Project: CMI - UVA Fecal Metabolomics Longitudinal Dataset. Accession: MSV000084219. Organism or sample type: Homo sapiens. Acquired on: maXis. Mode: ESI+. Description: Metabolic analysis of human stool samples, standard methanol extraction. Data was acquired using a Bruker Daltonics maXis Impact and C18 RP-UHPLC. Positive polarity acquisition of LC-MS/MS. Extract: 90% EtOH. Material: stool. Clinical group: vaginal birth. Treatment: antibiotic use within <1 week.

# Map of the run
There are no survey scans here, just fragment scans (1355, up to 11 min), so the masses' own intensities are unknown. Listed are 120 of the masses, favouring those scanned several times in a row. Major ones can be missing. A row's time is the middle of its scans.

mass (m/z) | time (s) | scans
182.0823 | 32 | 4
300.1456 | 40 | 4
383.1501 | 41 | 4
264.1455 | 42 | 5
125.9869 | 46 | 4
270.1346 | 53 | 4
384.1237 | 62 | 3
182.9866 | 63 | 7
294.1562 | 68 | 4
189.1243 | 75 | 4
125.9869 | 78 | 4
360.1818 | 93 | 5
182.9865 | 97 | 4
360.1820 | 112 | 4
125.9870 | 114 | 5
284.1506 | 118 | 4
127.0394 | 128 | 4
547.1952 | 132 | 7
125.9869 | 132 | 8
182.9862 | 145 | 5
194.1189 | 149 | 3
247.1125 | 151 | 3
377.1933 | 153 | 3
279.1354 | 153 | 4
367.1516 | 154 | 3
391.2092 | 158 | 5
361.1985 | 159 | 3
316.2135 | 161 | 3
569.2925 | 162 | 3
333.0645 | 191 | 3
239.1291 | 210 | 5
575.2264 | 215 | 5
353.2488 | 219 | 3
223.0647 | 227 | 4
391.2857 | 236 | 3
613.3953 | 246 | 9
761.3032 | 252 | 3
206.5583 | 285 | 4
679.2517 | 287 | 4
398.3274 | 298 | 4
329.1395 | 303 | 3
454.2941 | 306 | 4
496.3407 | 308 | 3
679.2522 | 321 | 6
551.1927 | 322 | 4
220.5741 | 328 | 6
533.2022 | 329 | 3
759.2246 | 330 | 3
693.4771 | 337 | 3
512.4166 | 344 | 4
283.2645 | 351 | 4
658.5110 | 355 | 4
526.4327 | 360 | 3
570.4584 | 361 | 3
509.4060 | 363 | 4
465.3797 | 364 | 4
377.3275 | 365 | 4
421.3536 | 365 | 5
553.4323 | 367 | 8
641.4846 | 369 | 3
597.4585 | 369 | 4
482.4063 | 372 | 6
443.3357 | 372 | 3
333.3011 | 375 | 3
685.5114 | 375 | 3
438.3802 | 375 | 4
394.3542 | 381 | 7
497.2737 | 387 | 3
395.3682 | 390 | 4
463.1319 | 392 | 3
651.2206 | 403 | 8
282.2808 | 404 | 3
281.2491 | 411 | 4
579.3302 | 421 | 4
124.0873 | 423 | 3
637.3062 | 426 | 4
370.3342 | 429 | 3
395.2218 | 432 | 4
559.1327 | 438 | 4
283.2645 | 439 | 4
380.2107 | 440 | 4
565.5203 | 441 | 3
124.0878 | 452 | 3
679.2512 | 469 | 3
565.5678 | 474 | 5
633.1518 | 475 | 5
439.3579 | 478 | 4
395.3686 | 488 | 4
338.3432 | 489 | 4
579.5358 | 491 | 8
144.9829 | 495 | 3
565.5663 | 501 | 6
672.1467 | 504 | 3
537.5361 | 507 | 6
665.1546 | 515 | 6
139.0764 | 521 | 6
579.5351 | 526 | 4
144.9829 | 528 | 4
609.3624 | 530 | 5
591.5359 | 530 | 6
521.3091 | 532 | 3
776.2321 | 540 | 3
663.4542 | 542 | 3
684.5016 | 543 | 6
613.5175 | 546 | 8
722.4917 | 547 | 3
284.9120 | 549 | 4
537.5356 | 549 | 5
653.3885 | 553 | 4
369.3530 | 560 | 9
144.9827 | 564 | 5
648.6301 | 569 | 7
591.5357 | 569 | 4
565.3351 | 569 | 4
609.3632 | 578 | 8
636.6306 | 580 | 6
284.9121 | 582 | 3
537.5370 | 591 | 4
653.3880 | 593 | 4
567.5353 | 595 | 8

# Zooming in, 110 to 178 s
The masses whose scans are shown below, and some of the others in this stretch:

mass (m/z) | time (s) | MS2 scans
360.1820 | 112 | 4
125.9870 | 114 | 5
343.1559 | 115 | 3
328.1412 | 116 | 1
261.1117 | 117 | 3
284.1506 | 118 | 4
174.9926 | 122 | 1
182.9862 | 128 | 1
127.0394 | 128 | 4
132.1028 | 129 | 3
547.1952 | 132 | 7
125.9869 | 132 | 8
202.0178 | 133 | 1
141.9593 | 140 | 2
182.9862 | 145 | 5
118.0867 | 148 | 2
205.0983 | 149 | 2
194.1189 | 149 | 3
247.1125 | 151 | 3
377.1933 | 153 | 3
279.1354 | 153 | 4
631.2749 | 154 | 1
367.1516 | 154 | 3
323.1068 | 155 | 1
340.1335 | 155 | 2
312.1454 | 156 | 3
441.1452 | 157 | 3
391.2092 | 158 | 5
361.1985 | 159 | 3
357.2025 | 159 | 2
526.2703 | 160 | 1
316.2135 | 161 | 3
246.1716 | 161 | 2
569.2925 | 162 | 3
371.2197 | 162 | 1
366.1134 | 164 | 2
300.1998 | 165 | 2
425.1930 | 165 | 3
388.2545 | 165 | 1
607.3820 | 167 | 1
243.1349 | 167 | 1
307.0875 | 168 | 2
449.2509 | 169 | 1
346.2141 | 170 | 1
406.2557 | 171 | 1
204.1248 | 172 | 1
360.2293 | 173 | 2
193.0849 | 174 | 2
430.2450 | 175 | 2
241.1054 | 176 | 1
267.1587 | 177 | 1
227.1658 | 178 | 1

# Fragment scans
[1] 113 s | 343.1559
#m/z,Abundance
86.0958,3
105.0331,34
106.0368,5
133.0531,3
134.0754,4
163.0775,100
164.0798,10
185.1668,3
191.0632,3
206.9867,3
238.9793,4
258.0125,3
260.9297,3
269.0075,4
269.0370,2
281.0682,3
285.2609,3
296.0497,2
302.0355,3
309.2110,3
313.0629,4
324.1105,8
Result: The ion is C20H23O5+. This scan alone may not settle the call. Some main peaks are unassigned, so the spectrum may be mixed.

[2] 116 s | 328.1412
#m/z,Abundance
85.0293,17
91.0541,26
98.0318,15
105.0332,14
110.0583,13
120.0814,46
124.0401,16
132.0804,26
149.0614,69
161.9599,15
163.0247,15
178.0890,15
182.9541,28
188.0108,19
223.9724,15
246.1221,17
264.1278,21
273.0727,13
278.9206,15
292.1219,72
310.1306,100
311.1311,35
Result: The ion is C15H22NO7+. This scan alone may not settle the call.

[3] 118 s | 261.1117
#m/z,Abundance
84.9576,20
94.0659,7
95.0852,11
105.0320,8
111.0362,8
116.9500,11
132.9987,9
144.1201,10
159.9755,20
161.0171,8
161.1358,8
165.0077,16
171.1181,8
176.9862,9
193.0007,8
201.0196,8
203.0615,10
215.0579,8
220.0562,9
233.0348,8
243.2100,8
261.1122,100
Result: Ion formula probably C13H18NaO4+. This ion alone may not settle the call.

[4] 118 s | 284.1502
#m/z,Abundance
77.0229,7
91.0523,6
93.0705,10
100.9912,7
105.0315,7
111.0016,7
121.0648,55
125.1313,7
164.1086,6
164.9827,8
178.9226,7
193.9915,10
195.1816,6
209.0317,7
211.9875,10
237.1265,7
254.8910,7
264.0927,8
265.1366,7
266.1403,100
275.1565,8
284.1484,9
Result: Ion formula probably C14H22NO5+.
Peak formulas, by exact mass:
- 284.1484: C14H22NO5+ (precursor)
- 266.1403: C14H20NO4+ (H2O lost)
- 164.1086: C10H14NO+
- 121.0648: C8H9O+
- 93.0705: C7H9+
- 77.0229: C2H5O3+

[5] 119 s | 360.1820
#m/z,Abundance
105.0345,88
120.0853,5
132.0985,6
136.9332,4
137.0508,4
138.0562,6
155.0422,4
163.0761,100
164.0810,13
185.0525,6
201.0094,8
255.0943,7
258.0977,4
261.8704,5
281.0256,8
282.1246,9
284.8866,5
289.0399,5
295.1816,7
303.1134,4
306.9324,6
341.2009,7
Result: The ion is C20H26NO5+. This scan alone may not settle the call.
Peak formulas, by exact mass:
- 163.0761: C10H11O2+
- 138.0562: C7H8NO2+
- 105.0345: C7H5O+

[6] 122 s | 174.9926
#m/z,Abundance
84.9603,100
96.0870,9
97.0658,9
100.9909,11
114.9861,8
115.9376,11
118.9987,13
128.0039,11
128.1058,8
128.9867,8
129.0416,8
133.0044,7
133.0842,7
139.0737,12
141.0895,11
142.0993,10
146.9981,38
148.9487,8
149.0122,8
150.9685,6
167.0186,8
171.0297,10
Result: Precursor loses CO to 146.9981, C2H2O3 to 100.9909. Formula: undetermined. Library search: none.

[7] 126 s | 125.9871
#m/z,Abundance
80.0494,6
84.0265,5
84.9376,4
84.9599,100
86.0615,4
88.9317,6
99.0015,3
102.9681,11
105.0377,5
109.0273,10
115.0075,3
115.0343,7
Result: Reads as inorganic or metal-containing ion. This scan alone may not settle the call.

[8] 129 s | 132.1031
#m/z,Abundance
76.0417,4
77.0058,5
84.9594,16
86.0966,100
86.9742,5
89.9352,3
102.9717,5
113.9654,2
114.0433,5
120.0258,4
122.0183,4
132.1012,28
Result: Likely formula C6H13NO2 ([M+H]+, ion C6H14NO2+). Class: Carboxylic acids and derivatives. This scan alone may not settle the call.
Candidates for C6H13NO2 [M+H]+, with the chance of each:
- Leucine, CC(C)CC(N)C(=O)O 0.40
- Isoleucine, CCC(C)C(N)C(=O)O 0.05
- other 0.55
Peak formulas, by exact mass:
- 132.1012: C6H14NO2+ (precursor)
- 86.0966: C5H12N+ (CH2O2 lost)

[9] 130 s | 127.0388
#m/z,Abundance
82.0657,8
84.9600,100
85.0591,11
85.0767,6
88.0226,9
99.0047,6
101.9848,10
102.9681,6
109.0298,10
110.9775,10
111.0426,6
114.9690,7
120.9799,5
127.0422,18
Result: Ion formula probably C6H7O3+. Some main peaks are unassigned, so the spectrum may be mixed.

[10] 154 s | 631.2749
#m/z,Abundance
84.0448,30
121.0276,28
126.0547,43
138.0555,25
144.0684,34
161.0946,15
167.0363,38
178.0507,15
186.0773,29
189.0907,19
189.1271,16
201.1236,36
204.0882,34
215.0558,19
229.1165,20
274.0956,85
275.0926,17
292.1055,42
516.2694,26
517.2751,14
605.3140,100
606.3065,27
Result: Low-mass fragments fit 84.0448 C4H6NO+. Commonly read as 84.0448 (glutamate or glutamine fragment), though other structures fit. Formula: undetermined. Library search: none.

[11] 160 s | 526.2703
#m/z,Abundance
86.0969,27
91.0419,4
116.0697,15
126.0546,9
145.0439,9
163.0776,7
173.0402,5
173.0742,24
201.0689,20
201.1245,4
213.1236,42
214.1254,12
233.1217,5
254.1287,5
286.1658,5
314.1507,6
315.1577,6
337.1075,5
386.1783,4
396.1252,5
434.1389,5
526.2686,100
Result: Low-mass fragments fit 86.0969 C5H12N+. Commonly read as 86.0969 (leucine or isoleucine immonium), though other structures fit. Formula: undetermined. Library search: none.

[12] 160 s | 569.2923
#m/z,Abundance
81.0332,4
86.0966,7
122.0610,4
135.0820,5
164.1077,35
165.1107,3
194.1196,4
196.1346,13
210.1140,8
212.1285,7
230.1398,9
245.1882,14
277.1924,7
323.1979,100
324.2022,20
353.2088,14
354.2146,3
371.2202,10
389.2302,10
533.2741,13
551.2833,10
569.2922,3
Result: Low-mass fragments fit 164.1077 C10H14NO+, 86.0966 C5H12N+. Formula: undetermined. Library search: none.

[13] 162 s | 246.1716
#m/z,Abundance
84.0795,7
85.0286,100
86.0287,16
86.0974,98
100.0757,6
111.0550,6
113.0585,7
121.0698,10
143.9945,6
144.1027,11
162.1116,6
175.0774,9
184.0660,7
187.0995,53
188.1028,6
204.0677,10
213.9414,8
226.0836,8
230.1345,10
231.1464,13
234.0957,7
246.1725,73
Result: The ion is C12H24NO4+.
Peak formulas, by exact mass:
- 246.1725: C12H24NO4+ (precursor)
- 144.1027: C7H14NO2+
- 100.0757: C5H10NO+
- 86.0974: C5H12N+
- 85.0286: C4H5O2+

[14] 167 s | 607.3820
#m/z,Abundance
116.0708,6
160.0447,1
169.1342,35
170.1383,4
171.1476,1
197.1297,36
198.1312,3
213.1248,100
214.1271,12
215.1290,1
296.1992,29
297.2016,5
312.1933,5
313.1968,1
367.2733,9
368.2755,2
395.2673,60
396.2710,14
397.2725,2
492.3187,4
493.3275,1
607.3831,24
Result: Tentatively CC(C)C(NC(=O)C1CCCN1)C(=O)NC(C(=O)NC(C(=O)N1CCCC1C(=O)N1CCCC1C(=O)O)C(C)C)C(C)C or a related isomer (C30H50N6O7, [M+H]+). Class: Polypeptides.
Peak formulas, by exact mass:
- 607.3831: C30H51N6O7+ (precursor)
- 492.3187: C25H42N5O5+
- 395.2673: C20H35N4O4+
- 312.1933: C15H26N3O4+
- 296.1992: C15H26N3O3+
- 213.1248: C10H17N2O3+
- 197.1297: C10H17N2O2+
- 169.1342: C9H17N2O+
- 116.0708: C5H10NO2+

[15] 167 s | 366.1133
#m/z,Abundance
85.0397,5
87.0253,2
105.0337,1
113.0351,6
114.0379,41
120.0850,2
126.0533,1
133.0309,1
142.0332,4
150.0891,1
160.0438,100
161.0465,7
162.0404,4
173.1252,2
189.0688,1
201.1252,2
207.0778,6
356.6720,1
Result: Level 3: related to the [M+H]+ ion of Phenethicillin, CC(Oc1ccccc1)C(=O)NC1C(=O)N2C1SC(C)(C)C2C(=O)O, with +N -CH (+0.9952 Da). So [M+H]+ of C16H19N3O5S. The formula is firmer than the structure.
Peak formulas, by exact mass:
- 207.0778: C10H11N2O3+
- 162.0404: C5H8NO5+
- 160.0438: C6H10NO2S+
- 142.0332: C6H8NOS+
- 114.0379: C5H8NS+
- 113.0351: C4H5N2O2+

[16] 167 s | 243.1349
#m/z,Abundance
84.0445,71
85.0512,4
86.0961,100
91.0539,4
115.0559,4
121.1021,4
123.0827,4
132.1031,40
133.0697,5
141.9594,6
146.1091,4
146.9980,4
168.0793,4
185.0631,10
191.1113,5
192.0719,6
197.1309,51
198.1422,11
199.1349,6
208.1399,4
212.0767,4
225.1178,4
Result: Low-mass fragments fit 132.1031 C6H14NO2+, 86.0961 C5H12N+, 84.0445 C4H6NO+. Commonly read as 86.0961 (leucine or isoleucine immonium), 84.0445 (glutamate or glutamine fragment), though other structures fit. Formula: undetermined. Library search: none.

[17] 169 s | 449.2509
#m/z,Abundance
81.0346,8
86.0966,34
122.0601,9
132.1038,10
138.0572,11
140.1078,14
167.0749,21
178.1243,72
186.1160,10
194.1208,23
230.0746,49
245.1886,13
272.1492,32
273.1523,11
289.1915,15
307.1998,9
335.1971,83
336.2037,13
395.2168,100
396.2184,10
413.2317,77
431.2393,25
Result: Likely formula C20H36N2O9 ([M+H]+, ion C20H37N2O9+).
Peak formulas, by exact mass:
- 431.2393: C20H35N2O8+ (H2O lost)
- 413.2317: C20H33N2O7+ (2 H2O lost)
- 336.2037: C15H30NO7+
- 335.1971: C18H27N2O4+
- 289.1915: C17H25N2O2+
- 272.1492: C13H22NO5+
- 178.1243: C11H16NO+
- 140.1078: C8H14NO+
- 122.0601: C7H8NO+
- 86.0966: C5H12N+
- 81.0346: C5H5O+

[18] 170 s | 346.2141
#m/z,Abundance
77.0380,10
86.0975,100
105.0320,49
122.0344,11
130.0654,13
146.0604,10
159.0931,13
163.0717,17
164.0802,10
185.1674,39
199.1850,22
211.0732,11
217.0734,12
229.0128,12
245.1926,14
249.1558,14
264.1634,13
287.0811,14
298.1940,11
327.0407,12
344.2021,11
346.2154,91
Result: Low-mass fragments fit 130.0654 C9H8N+, 86.0975 C5H12N+. Commonly read as 86.0975 (leucine or isoleucine immonium), though other structures fit. Formula: undetermined. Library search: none.

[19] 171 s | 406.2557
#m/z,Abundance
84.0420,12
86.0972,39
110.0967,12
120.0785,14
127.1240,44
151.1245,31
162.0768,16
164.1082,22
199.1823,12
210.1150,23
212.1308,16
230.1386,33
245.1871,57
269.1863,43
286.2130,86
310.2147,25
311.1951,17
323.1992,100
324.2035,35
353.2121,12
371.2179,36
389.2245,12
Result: Ion formula probably C18H36N3O7+.
Peak formulas, by exact mass:
- 371.2179: C18H31N2O6+ (H2O + NH3 lost)
- 323.1992: C17H27N2O4+
- 310.2147: C16H28N3O3+
- 286.2130: C14H28N3O3+
- 269.1863: C14H25N2O3+
- 245.1871: C12H25N2O3+
- 230.1386: C11H20NO4+
- 212.1308: C14H16N2+•
- 210.1150: C14H14N2+•
- 199.1823: C11H23N2O+
- 164.1082: C10H14NO+
- 162.0768: C6H12NO4+
- 151.1245: C9H15N2+
- 127.1240: C7H15N2+
- 110.0967: C7H12N+
- 86.0972: C5H12N+

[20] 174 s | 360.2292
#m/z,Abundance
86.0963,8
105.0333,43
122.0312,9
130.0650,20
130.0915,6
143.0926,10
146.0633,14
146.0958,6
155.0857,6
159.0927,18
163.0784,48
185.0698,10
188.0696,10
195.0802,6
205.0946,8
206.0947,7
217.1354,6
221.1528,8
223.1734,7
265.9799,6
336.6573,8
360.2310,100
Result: Low-mass fragments fit 159.0927 C10H11N2+, 155.0857 C12H11+, 143.0926 C5H11N4O+, 130.0650 C9H8N+, 86.0963 C5H12N+. Commonly read as 159.0927 (tryptophan immonium), 130.0650 (indole methylene), 86.0963 (leucine or isoleucine immonium), though other structures fit. Formula: undetermined. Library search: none.

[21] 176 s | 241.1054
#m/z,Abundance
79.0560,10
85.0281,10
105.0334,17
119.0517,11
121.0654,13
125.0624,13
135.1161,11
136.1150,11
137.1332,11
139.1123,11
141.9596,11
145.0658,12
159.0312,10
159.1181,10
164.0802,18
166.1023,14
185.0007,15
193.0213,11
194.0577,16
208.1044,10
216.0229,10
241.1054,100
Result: Low-mass fragments fit 85.0281 C4H5O2+. Formula: undetermined. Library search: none.

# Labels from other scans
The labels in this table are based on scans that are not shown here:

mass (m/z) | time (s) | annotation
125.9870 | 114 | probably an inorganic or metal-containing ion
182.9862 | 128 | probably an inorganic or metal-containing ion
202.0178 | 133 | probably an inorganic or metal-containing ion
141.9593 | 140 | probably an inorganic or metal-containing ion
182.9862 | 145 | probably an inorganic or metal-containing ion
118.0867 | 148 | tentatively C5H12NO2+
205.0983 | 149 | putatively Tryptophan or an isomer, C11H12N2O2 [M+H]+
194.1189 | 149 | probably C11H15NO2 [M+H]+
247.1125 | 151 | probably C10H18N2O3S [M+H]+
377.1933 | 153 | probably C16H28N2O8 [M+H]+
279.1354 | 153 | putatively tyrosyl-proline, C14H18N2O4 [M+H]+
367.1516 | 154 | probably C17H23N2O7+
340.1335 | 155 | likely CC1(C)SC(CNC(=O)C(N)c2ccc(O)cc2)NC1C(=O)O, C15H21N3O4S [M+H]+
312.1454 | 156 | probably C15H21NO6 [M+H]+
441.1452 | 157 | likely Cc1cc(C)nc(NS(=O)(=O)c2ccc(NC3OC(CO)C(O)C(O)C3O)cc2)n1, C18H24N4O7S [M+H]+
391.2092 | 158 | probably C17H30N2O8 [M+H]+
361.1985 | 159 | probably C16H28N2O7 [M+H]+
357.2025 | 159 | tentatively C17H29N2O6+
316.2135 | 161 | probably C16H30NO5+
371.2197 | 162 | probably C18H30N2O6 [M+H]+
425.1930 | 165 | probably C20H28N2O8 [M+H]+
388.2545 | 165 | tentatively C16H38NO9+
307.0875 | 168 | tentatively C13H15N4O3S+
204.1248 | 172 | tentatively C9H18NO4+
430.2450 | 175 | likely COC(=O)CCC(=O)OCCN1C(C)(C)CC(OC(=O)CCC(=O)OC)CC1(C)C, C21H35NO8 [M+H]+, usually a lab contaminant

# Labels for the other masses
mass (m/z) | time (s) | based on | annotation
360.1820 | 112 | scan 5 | probably C20H26NO5+
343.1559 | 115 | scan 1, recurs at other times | probably C20H23O5+ (the spectrum may be mixed) (perhaps background, or a peak's tail)
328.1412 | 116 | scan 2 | probably C15H22NO7+
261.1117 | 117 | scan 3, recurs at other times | tentatively C13H18NaO4+ (perhaps background, or a peak's tail)
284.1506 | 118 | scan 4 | tentatively C14H22NO5+
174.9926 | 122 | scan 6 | unassigned
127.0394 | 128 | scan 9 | tentatively C6H7O3+ (the spectrum may be mixed)
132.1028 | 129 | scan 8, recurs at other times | probably C6H13NO2 [M+H]+ (perhaps background, or a peak's tail)
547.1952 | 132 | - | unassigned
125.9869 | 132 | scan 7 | probably an inorganic or metal-containing ion
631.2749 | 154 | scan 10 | unassigned
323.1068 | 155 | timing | probably [M+H-NH3]+ of the molecule that gives 340.1335 (likely CC1(C)SC(CNC(=O)C(N)c2ccc(O)cc2)NC1C(=O)O)
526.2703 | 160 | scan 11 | unassigned
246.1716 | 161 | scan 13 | C12H24NO4+
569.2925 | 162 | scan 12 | unassigned
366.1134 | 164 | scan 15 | probably C16H19N3O5S [M+H]+
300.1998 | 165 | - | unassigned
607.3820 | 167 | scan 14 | tentatively CC(C)C(NC(=O)C1CCCN1)C(=O)NC(C(=O)NC(C(=O)N1CCCC1C(=O)N1CCCC1C(=O)O)C(C)C)C(C)C or an isomer, C30H50N6O7 [M+H]+
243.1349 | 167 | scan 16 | unassigned
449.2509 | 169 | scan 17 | probably C20H36N2O9 [M+H]+
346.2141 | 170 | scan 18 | unassigned
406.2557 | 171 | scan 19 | tentatively C18H36N3O7+
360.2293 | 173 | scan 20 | unassigned
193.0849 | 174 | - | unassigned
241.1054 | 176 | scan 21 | unassigned
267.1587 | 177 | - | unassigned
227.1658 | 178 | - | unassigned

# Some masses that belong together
- At 155 s, 2 masses probably come from one molecule, likely CC1(C)SC(CNC(=O)C(N)c2ccc(O)cc2)NC1C(=O)O (C15H21N3O4S): 340.1335 [M+H]+ and 323.1068 [M+H-NH3]+.